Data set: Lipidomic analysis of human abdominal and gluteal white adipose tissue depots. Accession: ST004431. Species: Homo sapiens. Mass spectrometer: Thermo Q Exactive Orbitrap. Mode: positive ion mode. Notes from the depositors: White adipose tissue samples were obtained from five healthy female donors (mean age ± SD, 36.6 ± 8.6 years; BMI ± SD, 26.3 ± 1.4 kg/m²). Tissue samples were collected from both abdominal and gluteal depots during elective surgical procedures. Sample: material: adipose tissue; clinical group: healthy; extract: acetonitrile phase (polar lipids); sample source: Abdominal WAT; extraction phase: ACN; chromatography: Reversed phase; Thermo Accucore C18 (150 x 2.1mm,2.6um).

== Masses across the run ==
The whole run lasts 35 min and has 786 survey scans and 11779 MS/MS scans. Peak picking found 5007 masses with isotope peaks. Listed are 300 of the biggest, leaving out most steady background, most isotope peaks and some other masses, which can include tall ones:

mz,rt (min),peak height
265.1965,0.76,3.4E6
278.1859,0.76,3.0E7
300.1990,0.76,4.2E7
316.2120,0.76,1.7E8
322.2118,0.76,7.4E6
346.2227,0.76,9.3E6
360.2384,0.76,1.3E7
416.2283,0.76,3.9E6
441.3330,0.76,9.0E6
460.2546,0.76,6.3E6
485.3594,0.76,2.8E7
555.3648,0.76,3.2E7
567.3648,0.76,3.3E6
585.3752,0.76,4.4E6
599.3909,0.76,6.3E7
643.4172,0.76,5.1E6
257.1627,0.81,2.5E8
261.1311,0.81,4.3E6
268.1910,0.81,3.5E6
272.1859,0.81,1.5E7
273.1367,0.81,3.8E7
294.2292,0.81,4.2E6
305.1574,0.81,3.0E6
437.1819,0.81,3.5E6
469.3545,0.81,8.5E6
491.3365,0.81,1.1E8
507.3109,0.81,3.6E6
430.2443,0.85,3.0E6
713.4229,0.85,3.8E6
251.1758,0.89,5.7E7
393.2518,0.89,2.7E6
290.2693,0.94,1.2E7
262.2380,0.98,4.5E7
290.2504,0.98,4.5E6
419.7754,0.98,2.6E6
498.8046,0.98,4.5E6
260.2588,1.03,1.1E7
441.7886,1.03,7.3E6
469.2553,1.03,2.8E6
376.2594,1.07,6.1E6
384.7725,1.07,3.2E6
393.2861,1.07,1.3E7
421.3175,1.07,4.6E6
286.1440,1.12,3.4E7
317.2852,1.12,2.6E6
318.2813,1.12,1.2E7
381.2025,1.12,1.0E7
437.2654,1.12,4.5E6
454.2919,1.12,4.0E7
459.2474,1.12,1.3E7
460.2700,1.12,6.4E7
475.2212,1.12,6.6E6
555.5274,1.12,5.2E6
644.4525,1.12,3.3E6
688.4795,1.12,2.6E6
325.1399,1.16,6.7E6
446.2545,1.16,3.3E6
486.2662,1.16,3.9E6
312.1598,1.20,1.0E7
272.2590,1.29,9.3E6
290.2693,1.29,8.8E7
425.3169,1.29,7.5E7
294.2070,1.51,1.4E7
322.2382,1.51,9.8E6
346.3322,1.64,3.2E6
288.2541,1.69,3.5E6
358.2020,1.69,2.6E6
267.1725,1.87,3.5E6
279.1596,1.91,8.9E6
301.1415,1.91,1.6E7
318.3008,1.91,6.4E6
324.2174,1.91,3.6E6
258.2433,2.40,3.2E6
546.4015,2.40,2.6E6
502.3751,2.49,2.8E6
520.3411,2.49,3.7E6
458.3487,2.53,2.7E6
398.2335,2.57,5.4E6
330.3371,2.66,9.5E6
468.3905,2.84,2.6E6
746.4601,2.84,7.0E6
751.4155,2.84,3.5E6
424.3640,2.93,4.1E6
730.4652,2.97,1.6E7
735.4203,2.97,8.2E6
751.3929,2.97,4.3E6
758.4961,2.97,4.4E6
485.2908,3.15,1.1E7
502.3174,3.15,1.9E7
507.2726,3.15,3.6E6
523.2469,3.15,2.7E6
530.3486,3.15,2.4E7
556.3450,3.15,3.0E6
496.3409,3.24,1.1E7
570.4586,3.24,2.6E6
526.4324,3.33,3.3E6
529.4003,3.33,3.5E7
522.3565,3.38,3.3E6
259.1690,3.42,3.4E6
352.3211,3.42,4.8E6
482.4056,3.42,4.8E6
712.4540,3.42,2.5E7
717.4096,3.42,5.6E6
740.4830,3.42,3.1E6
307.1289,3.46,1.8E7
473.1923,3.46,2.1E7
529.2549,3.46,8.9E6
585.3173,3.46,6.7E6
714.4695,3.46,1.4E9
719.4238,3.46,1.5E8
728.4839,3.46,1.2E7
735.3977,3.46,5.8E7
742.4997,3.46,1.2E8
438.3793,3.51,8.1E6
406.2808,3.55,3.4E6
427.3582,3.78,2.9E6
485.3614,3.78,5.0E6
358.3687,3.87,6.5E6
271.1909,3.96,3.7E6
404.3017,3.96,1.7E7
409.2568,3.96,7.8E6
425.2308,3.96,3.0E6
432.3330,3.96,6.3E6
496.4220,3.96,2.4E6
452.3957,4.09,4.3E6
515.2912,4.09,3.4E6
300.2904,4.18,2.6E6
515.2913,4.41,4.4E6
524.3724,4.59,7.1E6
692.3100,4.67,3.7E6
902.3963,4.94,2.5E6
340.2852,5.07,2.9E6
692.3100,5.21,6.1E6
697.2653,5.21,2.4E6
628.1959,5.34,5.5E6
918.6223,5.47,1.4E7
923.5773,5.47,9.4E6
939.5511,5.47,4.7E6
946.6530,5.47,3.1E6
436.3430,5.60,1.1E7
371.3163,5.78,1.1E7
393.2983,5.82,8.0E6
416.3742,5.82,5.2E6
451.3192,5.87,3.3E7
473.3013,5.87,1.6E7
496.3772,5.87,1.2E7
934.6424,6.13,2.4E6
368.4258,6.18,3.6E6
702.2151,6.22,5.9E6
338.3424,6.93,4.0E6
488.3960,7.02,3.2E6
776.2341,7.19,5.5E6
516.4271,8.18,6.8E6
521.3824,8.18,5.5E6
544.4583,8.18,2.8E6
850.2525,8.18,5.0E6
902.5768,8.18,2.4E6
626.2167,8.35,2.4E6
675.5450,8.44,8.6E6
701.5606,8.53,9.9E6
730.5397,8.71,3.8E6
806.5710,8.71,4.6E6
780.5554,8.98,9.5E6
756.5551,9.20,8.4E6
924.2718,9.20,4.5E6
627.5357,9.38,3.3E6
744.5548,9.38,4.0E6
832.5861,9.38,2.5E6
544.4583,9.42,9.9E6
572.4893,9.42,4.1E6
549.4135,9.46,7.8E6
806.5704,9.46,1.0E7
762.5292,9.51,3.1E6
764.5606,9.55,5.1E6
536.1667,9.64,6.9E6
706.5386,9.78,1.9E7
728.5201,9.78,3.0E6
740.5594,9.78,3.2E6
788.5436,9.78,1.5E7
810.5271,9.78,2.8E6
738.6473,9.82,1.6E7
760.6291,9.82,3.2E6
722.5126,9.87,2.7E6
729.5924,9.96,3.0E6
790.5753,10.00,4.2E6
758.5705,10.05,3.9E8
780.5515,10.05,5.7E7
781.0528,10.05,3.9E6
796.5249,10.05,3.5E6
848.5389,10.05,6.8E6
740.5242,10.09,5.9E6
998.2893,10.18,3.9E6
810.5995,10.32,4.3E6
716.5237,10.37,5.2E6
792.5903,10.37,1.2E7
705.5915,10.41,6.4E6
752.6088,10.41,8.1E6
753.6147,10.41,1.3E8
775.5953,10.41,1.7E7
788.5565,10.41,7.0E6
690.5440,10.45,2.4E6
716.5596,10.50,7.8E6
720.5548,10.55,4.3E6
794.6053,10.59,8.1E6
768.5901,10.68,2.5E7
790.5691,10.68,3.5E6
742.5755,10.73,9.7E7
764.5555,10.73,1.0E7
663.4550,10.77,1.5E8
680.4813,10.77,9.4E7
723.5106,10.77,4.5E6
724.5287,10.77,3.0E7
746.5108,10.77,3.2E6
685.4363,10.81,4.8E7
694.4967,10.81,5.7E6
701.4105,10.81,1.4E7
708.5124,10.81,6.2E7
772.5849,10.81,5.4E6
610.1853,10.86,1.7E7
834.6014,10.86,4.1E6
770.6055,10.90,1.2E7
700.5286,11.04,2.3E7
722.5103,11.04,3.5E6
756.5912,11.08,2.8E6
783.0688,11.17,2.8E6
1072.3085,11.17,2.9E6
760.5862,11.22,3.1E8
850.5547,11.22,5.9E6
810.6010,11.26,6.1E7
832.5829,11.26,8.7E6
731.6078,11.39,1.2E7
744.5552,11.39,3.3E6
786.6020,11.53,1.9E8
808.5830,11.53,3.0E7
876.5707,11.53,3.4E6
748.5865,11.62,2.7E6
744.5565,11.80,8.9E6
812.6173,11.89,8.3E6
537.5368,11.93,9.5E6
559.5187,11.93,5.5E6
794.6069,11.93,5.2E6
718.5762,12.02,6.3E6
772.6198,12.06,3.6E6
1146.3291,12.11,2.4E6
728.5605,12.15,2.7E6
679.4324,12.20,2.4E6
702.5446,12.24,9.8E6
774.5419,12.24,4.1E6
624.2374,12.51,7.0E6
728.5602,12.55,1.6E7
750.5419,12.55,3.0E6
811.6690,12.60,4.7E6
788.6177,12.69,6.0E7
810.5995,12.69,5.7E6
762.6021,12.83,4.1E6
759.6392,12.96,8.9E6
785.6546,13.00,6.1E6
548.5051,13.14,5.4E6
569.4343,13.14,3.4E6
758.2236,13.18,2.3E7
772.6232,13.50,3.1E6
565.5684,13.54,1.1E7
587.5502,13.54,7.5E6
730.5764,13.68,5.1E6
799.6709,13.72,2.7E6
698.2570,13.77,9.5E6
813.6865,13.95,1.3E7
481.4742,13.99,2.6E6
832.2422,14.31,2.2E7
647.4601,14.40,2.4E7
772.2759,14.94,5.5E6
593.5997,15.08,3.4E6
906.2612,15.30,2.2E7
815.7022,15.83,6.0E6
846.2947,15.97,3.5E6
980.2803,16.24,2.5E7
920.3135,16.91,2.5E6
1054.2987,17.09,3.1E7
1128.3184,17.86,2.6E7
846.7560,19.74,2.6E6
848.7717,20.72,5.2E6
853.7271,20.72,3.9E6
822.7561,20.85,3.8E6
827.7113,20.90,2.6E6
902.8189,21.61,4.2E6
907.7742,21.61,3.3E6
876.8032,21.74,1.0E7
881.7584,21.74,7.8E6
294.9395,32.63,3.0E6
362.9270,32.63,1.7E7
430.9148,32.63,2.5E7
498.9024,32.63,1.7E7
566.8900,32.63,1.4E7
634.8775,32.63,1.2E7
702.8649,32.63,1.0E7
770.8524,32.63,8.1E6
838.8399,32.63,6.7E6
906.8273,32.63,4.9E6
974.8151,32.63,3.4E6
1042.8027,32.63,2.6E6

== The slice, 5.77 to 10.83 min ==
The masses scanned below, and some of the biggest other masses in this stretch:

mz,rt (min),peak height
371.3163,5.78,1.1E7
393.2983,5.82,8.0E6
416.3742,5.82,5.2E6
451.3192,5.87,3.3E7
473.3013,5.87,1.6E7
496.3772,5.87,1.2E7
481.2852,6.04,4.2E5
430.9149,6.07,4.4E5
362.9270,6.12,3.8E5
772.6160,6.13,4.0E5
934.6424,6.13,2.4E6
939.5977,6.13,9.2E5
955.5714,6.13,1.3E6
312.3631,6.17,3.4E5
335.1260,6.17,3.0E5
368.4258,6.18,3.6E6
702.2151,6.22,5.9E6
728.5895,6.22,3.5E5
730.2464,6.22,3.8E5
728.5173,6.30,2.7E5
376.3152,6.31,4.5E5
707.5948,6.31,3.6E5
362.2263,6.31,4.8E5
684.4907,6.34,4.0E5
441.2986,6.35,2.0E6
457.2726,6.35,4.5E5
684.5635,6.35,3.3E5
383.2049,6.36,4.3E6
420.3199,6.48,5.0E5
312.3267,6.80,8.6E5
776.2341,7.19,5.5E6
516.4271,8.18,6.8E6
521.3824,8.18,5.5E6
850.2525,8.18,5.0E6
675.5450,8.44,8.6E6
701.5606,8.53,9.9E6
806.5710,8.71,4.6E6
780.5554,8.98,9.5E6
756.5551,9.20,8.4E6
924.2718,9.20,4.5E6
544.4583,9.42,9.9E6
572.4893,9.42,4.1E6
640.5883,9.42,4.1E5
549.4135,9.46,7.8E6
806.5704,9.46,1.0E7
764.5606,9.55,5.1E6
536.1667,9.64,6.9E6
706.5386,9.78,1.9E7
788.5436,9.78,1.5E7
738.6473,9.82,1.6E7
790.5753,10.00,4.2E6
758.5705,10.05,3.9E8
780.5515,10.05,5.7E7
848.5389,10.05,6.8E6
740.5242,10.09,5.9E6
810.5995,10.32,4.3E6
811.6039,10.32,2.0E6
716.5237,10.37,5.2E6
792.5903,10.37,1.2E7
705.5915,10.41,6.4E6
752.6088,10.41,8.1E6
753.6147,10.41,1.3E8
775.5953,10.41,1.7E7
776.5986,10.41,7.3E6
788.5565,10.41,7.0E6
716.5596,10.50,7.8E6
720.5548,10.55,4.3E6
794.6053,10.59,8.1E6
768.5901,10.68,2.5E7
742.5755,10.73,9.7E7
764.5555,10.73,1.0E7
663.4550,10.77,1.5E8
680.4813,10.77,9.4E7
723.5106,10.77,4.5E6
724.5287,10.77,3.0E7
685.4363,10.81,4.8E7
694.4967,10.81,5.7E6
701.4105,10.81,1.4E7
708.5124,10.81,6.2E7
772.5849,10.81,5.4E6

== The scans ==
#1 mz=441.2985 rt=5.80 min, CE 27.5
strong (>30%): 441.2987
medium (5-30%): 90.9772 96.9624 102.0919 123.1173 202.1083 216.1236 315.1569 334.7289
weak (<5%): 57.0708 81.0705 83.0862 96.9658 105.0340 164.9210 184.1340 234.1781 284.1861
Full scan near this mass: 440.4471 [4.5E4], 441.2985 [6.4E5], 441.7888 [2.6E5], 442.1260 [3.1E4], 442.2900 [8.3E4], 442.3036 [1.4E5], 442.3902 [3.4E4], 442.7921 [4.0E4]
[M+Na]+ of C26H42O4; probably Diisononyl phthalate, CC(C)CCCCCCOC(=O)c1ccccc1C(=O)OCCCCCCC(C)C or a near isomer.

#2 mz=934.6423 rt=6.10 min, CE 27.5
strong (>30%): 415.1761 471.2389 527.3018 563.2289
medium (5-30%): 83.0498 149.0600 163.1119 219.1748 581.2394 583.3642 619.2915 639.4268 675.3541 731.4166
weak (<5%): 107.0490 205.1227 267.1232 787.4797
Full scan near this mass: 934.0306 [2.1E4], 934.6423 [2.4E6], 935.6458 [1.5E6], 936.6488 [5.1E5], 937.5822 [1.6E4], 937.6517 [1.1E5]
[M+NH4]+ of C56H84O10; best candidate, uncertain: CC(C)(C)c1cc(CCC(=O)OCC(CO)(COC(=O)CCc2cc(C(C)(C)C)c(O)c(C(C)(C)C)c2)COC(=O)CCc2cc(C(C)(C)C)c(O)c(C(C)(C)C)c2)cc(C(C)(C)C)c1O.
Fragment ions:
  83.0498 C5H7O+
  149.0600 C9H9O2+
  163.1119 C11H15O+
  219.1748 C15H23O+
  415.1761 C23H27O7+
  471.2389 C27H35O7+
  527.3018 C31H43O7+
  581.2394 C32H37O10+
  583.3642 C35H51O7+
  639.4268 C39H59O7+
Structure candidates for C56H84O10 [M+NH4]+, most likely first:
  0.70 CC(C)(C)c1cc(CCC(=O)OCC(CO)(COC(=O)CCc2cc(C(C)(C)C)c(O)c(C(C)(C)C)c2)COC(=O)CCc2cc(C(C)(C)C)c(O)c(C(C)(C)C)c2)cc(C(C)(C)C)c1O
  0.30 other

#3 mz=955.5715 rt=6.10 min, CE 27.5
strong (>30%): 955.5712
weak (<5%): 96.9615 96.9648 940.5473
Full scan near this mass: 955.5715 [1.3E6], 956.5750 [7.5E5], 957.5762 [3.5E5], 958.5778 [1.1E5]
Comes out with scan 2, and the two masses fit one molecule, C56H84O10, as [M+NH4]+ there and [M+K]+ here. That would make the ion C56H84KO10+.

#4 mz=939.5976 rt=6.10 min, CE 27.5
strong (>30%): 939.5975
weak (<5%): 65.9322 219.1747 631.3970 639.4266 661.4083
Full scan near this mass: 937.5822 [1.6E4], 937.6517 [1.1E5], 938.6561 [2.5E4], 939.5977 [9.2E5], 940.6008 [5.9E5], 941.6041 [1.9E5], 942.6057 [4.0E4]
Elutes with scan 2, and the two masses fit one molecule, C56H84O10, as [M+NH4]+ there and [M+Na]+ here. [M+Na]+ of C56H84O10; best candidate, uncertain: CC(C)(C)c1cc(CCC(=O)OCC(CO)(COC(=O)CCc2cc(C(C)(C)C)c(O)c(C(C)(C)C)c2)COC(=O)CCc2cc(C(C)(C)C)c(O)c(C(C)(C)C)c2)cc(C(C)(C)C)c1O.
Fragment ions:
  219.1747 C15H23O+
  631.3970 C38H56NaO6+
  661.4083 C39H58NaO7+
  939.5975 C56H84NaO10+ (precursor)
Structure candidates for C56H84O10 [M+Na]+, most likely first:
  0.60 CC(C)(C)c1cc(CCC(=O)OCC(CO)(COC(=O)CCc2cc(C(C)(C)C)c(O)c(C(C)(C)C)c2)COC(=O)CCc2cc(C(C)(C)C)c(O)c(C(C)(C)C)c2)cc(C(C)(C)C)c1O
  0.40 other

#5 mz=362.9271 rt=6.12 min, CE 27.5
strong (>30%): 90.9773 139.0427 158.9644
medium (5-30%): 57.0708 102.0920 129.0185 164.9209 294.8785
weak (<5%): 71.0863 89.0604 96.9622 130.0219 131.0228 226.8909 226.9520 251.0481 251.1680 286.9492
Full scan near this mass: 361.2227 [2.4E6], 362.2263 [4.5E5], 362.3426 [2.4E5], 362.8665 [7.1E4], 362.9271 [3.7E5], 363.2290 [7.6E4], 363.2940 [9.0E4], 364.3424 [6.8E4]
Reads as salt cluster ion. The spectrum may be mixed.

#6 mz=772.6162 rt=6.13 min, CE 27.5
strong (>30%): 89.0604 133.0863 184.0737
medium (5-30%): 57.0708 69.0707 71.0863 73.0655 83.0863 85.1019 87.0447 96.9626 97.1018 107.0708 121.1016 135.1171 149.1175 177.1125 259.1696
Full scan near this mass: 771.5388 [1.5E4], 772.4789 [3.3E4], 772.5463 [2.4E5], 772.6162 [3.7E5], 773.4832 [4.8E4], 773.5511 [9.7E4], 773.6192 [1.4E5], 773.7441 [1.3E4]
Small ions: 149.1175 C7H17O3+, 135.1171 C10H15+, 133.0863 C6H13O3+, 121.1016 C9H13+, 107.0708 C4H11O3+, 97.1018 C7H13+, 89.0604 C4H9O2+, 87.0447 C4H7O2+, 85.1019 C6H13+, 73.0655 C4H9O+. Commonly read as 133.0863 (polyethylene glycol unit), 89.0604 (polyethylene glycol unit), though other structures fit. No formula scored well. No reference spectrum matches.

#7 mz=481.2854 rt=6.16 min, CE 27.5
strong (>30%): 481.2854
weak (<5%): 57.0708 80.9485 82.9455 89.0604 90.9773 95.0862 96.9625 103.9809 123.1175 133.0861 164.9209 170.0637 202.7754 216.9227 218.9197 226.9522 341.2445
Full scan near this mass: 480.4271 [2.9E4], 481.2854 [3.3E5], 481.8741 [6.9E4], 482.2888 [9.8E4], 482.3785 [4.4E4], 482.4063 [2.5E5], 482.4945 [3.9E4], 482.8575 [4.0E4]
Ion formula probably C28H43NaO3P+. This ion alone may not settle the call.

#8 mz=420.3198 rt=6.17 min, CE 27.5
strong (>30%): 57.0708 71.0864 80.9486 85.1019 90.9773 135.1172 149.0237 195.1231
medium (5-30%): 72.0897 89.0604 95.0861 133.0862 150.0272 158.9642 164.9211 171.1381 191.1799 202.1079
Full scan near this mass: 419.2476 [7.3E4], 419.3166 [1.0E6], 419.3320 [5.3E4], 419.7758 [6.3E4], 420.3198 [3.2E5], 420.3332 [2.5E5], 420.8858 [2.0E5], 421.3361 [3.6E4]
[M+H]+ of C26H42O4; a weak lead is Diisononyl phthalate, CC(C)CCCCCCOC(=O)c1ccccc1C(=O)OCCCCCCC(C)C or something close to it. Class: Benzene and substituted derivatives. The selected precursor is its M+1 isotope peak. The spectrum may be mixed.

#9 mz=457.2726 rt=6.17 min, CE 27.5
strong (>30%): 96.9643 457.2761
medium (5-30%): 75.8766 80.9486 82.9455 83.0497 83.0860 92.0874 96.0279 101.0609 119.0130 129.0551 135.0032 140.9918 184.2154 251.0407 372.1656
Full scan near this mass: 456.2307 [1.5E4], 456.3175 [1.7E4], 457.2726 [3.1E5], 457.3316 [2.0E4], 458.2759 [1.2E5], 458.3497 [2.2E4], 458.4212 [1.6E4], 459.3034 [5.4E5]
This mass peaks at the same time as that of scan 1, and the two masses fit one molecule, C26H42O4, as [M+Na]+ there and [M+K]+ here. Going by this scan only: Small ions: 129.0551 C6H9O3+, 83.0860 C6H11+, 83.0497 C5H7O+. No formula scored well. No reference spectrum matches.

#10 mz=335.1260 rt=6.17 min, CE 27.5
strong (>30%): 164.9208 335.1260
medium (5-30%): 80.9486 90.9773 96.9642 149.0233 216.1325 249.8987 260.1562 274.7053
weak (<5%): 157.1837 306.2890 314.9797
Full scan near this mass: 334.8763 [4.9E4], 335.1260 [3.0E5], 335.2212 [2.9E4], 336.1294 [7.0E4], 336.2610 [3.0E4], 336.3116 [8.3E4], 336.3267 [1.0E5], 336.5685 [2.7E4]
Ion formula C19H20NaO4+; adduct and structure open. This ion alone may not settle the call. Much of the strong signal is not assigned to this ion.

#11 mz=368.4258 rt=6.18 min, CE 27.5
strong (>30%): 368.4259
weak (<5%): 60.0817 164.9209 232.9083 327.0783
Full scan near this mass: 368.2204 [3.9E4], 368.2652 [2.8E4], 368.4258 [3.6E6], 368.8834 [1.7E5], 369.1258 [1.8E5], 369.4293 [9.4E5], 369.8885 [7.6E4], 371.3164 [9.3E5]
Ion formula probably C25H54N+.

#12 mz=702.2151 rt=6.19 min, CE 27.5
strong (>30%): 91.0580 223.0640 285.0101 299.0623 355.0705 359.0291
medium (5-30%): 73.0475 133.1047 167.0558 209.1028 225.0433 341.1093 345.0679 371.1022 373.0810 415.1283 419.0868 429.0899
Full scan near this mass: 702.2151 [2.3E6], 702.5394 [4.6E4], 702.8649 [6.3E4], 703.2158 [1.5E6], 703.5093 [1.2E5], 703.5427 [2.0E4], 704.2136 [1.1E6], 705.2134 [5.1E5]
Reads as siloxane background ion.

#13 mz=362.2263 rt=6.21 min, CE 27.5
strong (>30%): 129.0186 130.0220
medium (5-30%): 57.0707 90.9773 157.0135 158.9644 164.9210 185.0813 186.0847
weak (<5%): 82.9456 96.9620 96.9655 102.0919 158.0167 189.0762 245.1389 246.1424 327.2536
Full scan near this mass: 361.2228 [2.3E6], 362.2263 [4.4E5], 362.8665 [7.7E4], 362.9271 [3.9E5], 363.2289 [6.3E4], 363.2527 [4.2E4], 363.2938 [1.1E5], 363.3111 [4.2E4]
[M+H]+ of C18H32O7, probably Tributyl citrate, CCCCOC(=O)CC(O)(CC(=O)OCCCC)C(=O)OCCCC. The selected precursor is its M+1 isotope peak.

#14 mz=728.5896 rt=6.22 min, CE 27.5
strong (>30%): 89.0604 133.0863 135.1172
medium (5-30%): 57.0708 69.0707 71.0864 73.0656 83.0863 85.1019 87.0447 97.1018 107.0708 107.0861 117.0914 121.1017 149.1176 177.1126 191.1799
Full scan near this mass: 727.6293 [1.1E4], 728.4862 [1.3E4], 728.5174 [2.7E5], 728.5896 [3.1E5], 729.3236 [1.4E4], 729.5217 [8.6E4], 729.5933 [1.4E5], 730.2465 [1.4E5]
[M+NH4]+ of C38H78O11; a weak lead is CCCCCCCCCCCCCCCCCCOCCOCCOCCOCCOCCOCCOCCOCCOCCOCCO or something close to it. Class: Organooxygen compounds.
Fragment ions:
  57.0708 C4H9+
  69.0707 C5H9+
  71.0864 C5H11+
  73.0656 C4H9O+
  83.0863 C6H11+
  85.1019 C6H13+
  87.0447 C4H7O2+
  97.1018 C7H13+
  107.0708 C4H11O3+
  107.0861 C8H11+
  117.0914 C6H13O2+
  121.1017 C9H13+
  135.1172 C10H15+
  149.1176 C7H17O3+
  191.1799 C14H23+

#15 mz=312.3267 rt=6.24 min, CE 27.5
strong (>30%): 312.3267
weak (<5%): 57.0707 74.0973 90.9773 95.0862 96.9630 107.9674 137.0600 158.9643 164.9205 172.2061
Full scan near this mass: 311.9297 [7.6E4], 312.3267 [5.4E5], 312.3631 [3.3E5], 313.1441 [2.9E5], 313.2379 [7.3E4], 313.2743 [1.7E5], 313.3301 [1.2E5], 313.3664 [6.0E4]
Small ions: 172.2061 C11H26N+, 95.0862 C7H11+. No formula scored well. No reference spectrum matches. The spectrum may be mixed.

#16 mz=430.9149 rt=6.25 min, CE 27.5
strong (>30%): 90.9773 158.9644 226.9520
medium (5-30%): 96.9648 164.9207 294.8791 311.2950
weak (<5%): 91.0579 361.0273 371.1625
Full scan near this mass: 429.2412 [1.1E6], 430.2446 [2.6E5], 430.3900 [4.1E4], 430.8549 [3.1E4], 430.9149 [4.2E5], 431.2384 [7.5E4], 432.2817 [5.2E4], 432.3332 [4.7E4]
Reads as salt cluster ion.

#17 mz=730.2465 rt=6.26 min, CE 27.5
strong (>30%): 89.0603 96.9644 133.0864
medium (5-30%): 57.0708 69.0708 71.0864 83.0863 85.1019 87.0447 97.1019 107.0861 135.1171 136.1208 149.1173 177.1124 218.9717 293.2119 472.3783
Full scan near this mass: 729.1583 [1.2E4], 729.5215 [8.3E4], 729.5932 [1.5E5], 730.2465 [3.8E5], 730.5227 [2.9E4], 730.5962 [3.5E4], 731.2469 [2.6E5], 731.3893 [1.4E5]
Small ions: 149.1173 C7H17O3+, 135.1171 C10H15+, 133.0864 C6H13O3+, 107.0861 C8H11+, 97.1019 C7H13+, 89.0603 C4H9O2+, 87.0447 C4H7O2+, 85.1019 C6H13+. Commonly read as 133.0864 (polyethylene glycol unit), 89.0603 (polyethylene glycol unit), though other structures fit. No formula scored well. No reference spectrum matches.

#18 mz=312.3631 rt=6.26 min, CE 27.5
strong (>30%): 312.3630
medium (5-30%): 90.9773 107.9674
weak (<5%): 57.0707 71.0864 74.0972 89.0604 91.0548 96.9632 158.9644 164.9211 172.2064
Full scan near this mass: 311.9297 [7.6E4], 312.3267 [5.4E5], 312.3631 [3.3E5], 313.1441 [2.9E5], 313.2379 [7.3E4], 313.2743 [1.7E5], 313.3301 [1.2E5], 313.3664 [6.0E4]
Small ions: 172.2064 C11H26N+, 91.0548 C7H7+, 89.0604 C4H9O2+. Commonly read as 91.0548 (benzyl or tropylium), 89.0604 (polyethylene glycol unit), though other structures fit. No formula scored well. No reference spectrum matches. The spectrum may be mixed.

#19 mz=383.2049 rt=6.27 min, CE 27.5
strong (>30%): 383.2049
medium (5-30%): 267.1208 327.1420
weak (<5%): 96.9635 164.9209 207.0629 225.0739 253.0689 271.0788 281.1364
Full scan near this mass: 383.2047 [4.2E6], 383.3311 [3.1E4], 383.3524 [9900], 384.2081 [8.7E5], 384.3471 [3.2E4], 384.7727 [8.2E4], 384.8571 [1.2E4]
[M+Na]+ of C18H32O7, probably Tributyl citrate, CCCCOC(=O)CC(O)(CC(=O)OCCCC)C(=O)OCCCC. Class: Carboxylic acids and derivatives.
Fragment ions:
  207.0629 C9H12NaO4+
  267.1208 C12H20NaO5+
  271.0788 C10H16NaO7+
  281.1364 C13H22NaO5+
  327.1420 C14H24NaO7+
  383.2049 C18H32NaO7+ (precursor)
Structure candidates for C18H32O7 [M+Na]+, most likely first:
  0.89 Tributyl citrate, CCCCOC(=O)CC(O)(CC(=O)OCCCC)C(=O)OCCCC
  0.06 tris(2-methylpropyl) 2-hydroxypropane-1,2,3-tricarboxylate, CC(C)COC(=O)CC(O)(CC(=O)OCC(C)C)C(=O)OCC(C)C
  0.05 other

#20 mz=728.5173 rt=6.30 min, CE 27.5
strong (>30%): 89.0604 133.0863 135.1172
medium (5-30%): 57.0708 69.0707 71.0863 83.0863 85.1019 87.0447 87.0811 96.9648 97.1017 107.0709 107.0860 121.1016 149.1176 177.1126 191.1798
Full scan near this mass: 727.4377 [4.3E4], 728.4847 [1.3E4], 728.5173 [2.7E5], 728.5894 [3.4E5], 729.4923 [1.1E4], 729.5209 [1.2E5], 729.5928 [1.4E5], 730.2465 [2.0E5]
Ion formula probably C36H74NO13+. This spectrum alone may not be enough to confirm it. The spectrum may be mixed.
Fragment ions:
  57.0708 C4H9+
  69.0707 C5H9+
  71.0863 C5H11+
  83.0863 C6H11+
  85.1019 C6H13+
  87.0447 C4H7O2+
  87.0811 C5H11O+
  89.0604 C4H9O2+
  97.1017 C7H13+
  107.0709 C4H11O3+
  107.0860 C8H11+
  121.1016 C9H13+
  133.0863 C6H13O3+
  135.1172 C10H15+
  149.1176 C7H17O3+
  177.1126 C8H17O4+
  191.1798 C14H23+
Structure candidates for C36H70O13 [M+NH4]+, most likely first:
  0.12 CCCCCCCCCC(=O)OCCOCCOCCOCCOCCOCCOCCOCCOCCOCCOC(=O)CCCCC
  0.08 CCCCC(CC)C(=O)OCCOCCOCCOCCOCCOCCOCCOCCOCCOCCOC(=O)C(CC)CCCC
  0.04 CCCCCCCC(=O)OCCOCCOCCOCCOCCOCCOCCOCCOCCOCCOC(=O)C(CC)CCCC
  0.76 other

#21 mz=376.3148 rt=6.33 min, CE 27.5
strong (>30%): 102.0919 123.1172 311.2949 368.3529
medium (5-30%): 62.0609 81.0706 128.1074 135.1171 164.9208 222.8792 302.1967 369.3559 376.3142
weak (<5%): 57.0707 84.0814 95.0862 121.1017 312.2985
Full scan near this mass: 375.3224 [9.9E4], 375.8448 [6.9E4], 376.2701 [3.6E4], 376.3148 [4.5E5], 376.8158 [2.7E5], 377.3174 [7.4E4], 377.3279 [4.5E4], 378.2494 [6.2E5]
Small ions: 135.1171 C10H15+, 128.1074 C7H14NO+, 123.1172 C9H15+, 102.0919 C5H12NO+, 81.0706 C6H9+. No formula scored well. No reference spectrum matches.

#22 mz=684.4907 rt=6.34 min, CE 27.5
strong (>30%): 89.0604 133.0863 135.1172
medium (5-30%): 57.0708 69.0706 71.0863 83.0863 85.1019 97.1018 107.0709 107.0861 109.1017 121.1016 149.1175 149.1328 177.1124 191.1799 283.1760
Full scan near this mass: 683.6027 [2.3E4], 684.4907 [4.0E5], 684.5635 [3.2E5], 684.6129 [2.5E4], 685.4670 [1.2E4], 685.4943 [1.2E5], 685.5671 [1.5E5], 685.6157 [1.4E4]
Ion formula probably C34H70NO12+.
Fragment ions:
  57.0708 C4H9+
  69.0706 C5H9+
  71.0863 C5H11+
  83.0863 C6H11+
  85.1019 C6H13+
  89.0604 C4H9O2+
  97.1018 C7H13+
  107.0709 C4H11O3+
  107.0861 C8H11+
  109.1017 C8H13+
  121.1016 C9H13+
  133.0863 C6H13O3+
  135.1172 C10H15+
  149.1175 C7H17O3+
  149.1328 C11H17+
  177.1124 C8H17O4+
  191.1799 C14H23+
  283.1760 C12H27O7+
Structure candidates for C34H66O12 [M+NH4]+, most likely first:
  0.35 CC(C)CC(C)(C#CC(C)(CC(C)C)OCCOCCOCCOCCOCCO)OCCOCCOCCOCCOCCO
  0.65 other

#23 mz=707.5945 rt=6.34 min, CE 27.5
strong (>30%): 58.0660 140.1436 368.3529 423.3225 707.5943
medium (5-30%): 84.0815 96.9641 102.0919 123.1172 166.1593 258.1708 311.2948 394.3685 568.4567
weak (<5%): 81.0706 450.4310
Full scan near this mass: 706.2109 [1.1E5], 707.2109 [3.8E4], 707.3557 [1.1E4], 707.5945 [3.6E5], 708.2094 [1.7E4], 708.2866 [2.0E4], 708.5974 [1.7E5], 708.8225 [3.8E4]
Ion formula probably C42H79N2O6+.
Fragment ions:
  58.0660 C3H8N+
  84.0815 C5H10N+
  102.0919 C5H12NO+
  123.1172 C9H15+
  140.1436 C9H18N+
  166.1593 C11H20N+
  258.1708 C13H24NO4+
  311.2948 C20H39O2+
  368.3529 C23H46NO2+
  394.3685 C25H48NO2+
  423.3225 C24H43N2O4+
  450.4310 C29H56NO2+
  568.4567 C33H62NO6+
  707.5943 C42H79N2O6+ (precursor)
Structure candidates for C42H78N2O6 [M+H]+, most likely first:
  0.12 CCCCCCCCCCCCCCCCCC(=O)OCCN1C(C)(C)CC(OC(=O)CCC(=O)OC2CC(C)(C)NC(C)(C)C2)CC1(C)C (in silico)
  0.88 other

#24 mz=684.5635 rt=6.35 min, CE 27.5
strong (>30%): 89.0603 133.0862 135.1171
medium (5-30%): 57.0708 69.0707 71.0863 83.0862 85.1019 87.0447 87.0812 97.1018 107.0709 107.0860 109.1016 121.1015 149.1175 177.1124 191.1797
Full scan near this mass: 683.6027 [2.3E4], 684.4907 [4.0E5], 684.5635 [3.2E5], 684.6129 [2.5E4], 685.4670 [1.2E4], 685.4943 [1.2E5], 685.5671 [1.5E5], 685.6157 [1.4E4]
[M+NH4]+ of C36H74O10; a weak lead is CCCCCCCCCCCCCCCCCCOCCOCCOCCOCCOCCOCCOCCOCCOCCO or something close to it. Class: Organooxygen compounds. The spectrum may be mixed.
Fragment ions:
  57.0708 C4H9+
  69.0707 C5H9+
  71.0863 C5H11+
  83.0862 C6H11+
  85.1019 C6H13+
  87.0447 C4H7O2+
  87.0812 C5H11O+
  97.1018 C7H13+
  107.0709 C4H11O3+
  107.0860 C8H11+
  109.1016 C8H13+
  121.1015 C9H13+
  135.1171 C10H15+
  149.1175 C7H17O3+
  191.1797 C14H23+
Structure candidates for C36H74O10 [M+NH4]+, most likely first:
  0.35 CCCCCCCCCCCCCCCCCCOCCOCCOCCOCCOCCOCCOCCOCCOCCO
  0.14 CCCCCCCCCCCCCCCCOCC(C)OCC(C)OCCOCCOCCOCCOCCOCCOCCO
  0.51 other

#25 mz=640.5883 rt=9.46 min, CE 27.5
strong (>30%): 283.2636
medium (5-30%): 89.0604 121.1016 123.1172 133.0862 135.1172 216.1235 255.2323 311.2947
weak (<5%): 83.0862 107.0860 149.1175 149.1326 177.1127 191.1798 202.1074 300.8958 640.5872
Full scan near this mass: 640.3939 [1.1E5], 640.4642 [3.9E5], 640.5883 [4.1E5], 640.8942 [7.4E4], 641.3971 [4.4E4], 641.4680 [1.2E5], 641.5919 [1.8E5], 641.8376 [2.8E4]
Ion formula probably C39H78NO5+. The spectrum may be mixed.
Fragment ions:
  107.0860 C8H11+
  121.1016 C9H13+
  123.1172 C9H15+
  135.1172 C10H15+
  191.1798 C14H23+
  216.1235 C10H18NO4+
  255.2323 C16H31O2+
  283.2636 C18H35O2+
  311.2947 C20H39O2+
  640.5872 C39H78NO5+ (precursor)

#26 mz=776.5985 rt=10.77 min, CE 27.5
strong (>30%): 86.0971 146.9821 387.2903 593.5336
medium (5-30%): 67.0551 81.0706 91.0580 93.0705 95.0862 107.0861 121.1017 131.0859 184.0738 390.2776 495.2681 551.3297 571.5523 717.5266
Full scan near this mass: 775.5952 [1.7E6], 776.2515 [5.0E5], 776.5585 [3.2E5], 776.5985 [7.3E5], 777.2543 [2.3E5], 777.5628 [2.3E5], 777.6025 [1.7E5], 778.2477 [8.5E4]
Small ions: 131.0859 C10H11+, 121.1017 C9H13+, 107.0861 C8H11+, 95.0862 C7H11+, 93.0705 C7H9+, 86.0971 C5H12N+, 81.0706 C6H9+. No formula scored well. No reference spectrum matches. The spectrum may be mixed.

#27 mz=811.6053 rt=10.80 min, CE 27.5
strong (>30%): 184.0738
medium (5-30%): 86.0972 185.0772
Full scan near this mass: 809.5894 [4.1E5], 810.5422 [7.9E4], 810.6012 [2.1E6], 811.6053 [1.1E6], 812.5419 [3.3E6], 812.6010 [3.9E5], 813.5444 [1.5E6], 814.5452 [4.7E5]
Likely the lipid PC 38:4 (C46H84NO8P, [M+H]+). The selected precursor is its M+1 isotope peak.

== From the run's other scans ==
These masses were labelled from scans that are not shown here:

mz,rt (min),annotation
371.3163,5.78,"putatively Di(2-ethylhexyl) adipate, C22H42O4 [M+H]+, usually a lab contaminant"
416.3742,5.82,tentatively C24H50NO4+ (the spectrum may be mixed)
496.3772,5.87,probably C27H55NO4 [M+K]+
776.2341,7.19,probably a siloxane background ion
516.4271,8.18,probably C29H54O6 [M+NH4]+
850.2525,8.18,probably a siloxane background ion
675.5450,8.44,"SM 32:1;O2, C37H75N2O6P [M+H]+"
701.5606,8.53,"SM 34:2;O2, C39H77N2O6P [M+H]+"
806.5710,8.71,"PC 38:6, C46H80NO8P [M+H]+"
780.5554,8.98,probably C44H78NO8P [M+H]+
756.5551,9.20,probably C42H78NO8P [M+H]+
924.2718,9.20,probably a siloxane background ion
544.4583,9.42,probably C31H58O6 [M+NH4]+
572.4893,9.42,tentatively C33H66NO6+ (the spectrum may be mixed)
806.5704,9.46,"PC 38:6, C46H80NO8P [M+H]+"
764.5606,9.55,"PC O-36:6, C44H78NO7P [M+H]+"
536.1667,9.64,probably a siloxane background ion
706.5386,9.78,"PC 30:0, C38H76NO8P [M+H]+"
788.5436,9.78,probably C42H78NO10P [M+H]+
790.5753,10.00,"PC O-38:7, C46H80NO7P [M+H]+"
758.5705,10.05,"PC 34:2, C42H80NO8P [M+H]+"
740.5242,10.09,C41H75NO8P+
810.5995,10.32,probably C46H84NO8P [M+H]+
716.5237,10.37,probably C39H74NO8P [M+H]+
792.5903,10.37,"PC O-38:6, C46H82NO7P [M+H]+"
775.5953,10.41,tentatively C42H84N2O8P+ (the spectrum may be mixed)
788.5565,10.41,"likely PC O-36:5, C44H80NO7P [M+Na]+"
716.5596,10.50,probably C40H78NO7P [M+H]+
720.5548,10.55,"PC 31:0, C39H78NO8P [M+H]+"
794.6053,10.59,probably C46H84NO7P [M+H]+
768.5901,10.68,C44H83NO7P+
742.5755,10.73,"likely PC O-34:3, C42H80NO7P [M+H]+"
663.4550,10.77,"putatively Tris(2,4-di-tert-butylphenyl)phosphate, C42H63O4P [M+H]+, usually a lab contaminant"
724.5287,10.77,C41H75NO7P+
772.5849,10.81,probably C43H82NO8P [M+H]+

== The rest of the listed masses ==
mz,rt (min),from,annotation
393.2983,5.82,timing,"probably [M+Na]+ of the molecule that gives 371.3163 (putatively Di(2-ethylhexyl) adipate), usually a lab contaminant"
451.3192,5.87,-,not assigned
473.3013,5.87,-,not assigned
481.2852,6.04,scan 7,tentatively C28H43NaO3P+
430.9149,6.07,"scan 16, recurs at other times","probably a salt cluster ion (perhaps background, or a peak's tail)"
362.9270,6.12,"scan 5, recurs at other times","probably a salt cluster ion (perhaps background, or a peak's tail)"
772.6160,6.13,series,"likely an ethoxylated polymer, one of a series with steps of C2H4O"
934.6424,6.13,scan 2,"tentatively CC(C)(C)c1cc(CCC(=O)OCC(CO)(COC(=O)CCc2cc(C(C)(C)C)c(O)c(C(C)(C)C)c2)COC(=O)CCc2cc(C(C)(C)C)c(O)c(C(C)(C)C)c2)cc(C(C)(C)C)c1O, C56H84O10 [M+NH4]+, usually a lab contaminant"
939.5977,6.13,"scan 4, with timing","probably [M+Na]+ of the molecule that gives 934.6424 (C56H84O10), usually a lab contaminant"
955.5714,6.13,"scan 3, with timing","probably [M+K]+ of the molecule that gives 934.6424 (C56H84O10), usually a lab contaminant"
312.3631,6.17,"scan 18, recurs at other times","not assigned (perhaps background, or a peak's tail)"
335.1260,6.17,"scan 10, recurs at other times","probably C19H20NaO4+ (the spectrum may be mixed) (perhaps background, or a peak's tail)"
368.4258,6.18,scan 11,tentatively C25H54N+
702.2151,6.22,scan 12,probably a siloxane background ion
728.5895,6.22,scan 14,"tentatively CCCCCCCCCCCCCCCCCCOCCOCCOCCOCCOCCOCCOCCOCCOCCOCCO or an isomer, C38H78O11 [M+NH4]+, usually a lab contaminant"
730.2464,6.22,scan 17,not assigned
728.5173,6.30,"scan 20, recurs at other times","tentatively C36H74NO13+ (the spectrum may be mixed) (perhaps background, or a peak's tail)"
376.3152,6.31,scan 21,not assigned
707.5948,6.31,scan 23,tentatively C42H79N2O6+
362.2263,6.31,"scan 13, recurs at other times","perhaps an isotope peak of C18H33O7+ (perhaps background, or a peak's tail)"
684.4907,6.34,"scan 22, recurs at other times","tentatively C34H70NO12+ (perhaps background, or a peak's tail)"
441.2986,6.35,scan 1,"likely Diisononyl phthalate or an isomer, C26H42O4 [M+Na]+, usually a lab contaminant"
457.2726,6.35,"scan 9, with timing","probably [M+K]+ of the molecule that gives 441.2986 (likely Diisononyl phthalate or an isomer), usually a lab contaminant"
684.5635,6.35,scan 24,"tentatively CCCCCCCCCCCCCCCCCCOCCOCCOCCOCCOCCOCCOCCOCCOCCO or an isomer, C36H74O10 [M+NH4]+ (the spectrum may be mixed), usually a lab contaminant"
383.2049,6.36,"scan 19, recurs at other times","likely Tributyl citrate, C18H32O7 [M+Na]+, usually a lab contaminant (perhaps background, or a peak's tail)"
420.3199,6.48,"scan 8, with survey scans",probably an isotope peak of 419.3166
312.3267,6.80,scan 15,not assigned
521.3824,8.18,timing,probably [M+Na]+ of the molecule that gives 516.4271 (C29H54O6)
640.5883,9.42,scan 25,tentatively C39H78NO5+ (the spectrum may be mixed)
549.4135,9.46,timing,probably [M+Na]+ of the molecule that gives 544.4583 (C31H58O6)
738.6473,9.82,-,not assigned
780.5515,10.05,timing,probably [M+Na]+ of the molecule that gives 758.5705 (PC 34:2)
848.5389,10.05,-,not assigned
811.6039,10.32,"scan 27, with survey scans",probably an isotope peak of 810.5995
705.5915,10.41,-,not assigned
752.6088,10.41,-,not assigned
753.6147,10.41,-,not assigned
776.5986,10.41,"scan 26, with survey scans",probably an isotope peak of 775.5953
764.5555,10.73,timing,probably [M+Na]+ of the molecule that gives 742.5755 (likely PC O-34:3)
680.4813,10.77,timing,"probably [M+NH4]+ of the molecule that gives 663.4550 (putatively Tris(2,4-di-tert-butylphenyl)phosphate), usually a lab contaminant"
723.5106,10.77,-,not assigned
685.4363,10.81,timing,"probably [M+Na]+ of the molecule that gives 663.4550 (putatively Tris(2,4-di-tert-butylphenyl)phosphate), usually a lab contaminant"
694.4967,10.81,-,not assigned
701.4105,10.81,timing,"probably [M+K]+ of the molecule that gives 663.4550 (putatively Tris(2,4-di-tert-butylphenyl)phosphate), usually a lab contaminant"
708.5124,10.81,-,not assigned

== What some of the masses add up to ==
- At 5.78 min, 2 masses probably come from one molecule, putatively Di(2-ethylhexyl) adipate (C22H42O4), usually a lab contaminant: 371.3163 [M+H]+ and 393.2983 [M+Na]+.
- At 6.13 min, 3 masses probably come from one molecule, tentatively CC(C)(C)c1cc(CCC(=O)OCC(CO)(COC(=O)CCc2cc(C(C)(C)C)c(O)c(C(C)(C)C)c2)COC(=O)CCc2cc(C(C)(C)C)c(O)c(C(C)(C)C)c2)cc(C(C)(C)C)c1O (C56H84O10), usually a lab contaminant: 934.6424 [M+NH4]+, 939.5977 [M+Na]+ and 955.5714 [M+K]+.
- At 6.35 min, 2 masses probably come from one molecule, likely Diisononyl phthalate or an isomer (C26H42O4), usually a lab contaminant: 441.2986 [M+Na]+ and 457.2726 [M+K]+.
- At 8.18 min, 2 masses probably come from one molecule, C29H54O6: 516.4271 [M+NH4]+ and 521.3824 [M+Na]+.
- At 9.42 min, 2 masses probably come from one molecule, C31H58O6: 544.4583 [M+NH4]+ and 549.4135 [M+Na]+.
- At 10.05 min, 2 masses probably come from one molecule, PC 34:2 (C42H80NO8P): 758.5705 [M+H]+ and 780.5515 [M+Na]+.
- At 10.73 min, 2 masses probably come from one molecule, likely PC O-34:3 (C42H80NO7P): 742.5755 [M+H]+ and 764.5555 [M+Na]+.
- At 10.77 min, 4 masses probably come from one molecule, putatively Tris(2,4-di-tert-butylphenyl)phosphate (C42H63O4P), usually a lab contaminant: 663.4550 [M+H]+, 685.4363 [M+Na]+, 680.4813 [M+NH4]+ and 701.4105 [M+K]+.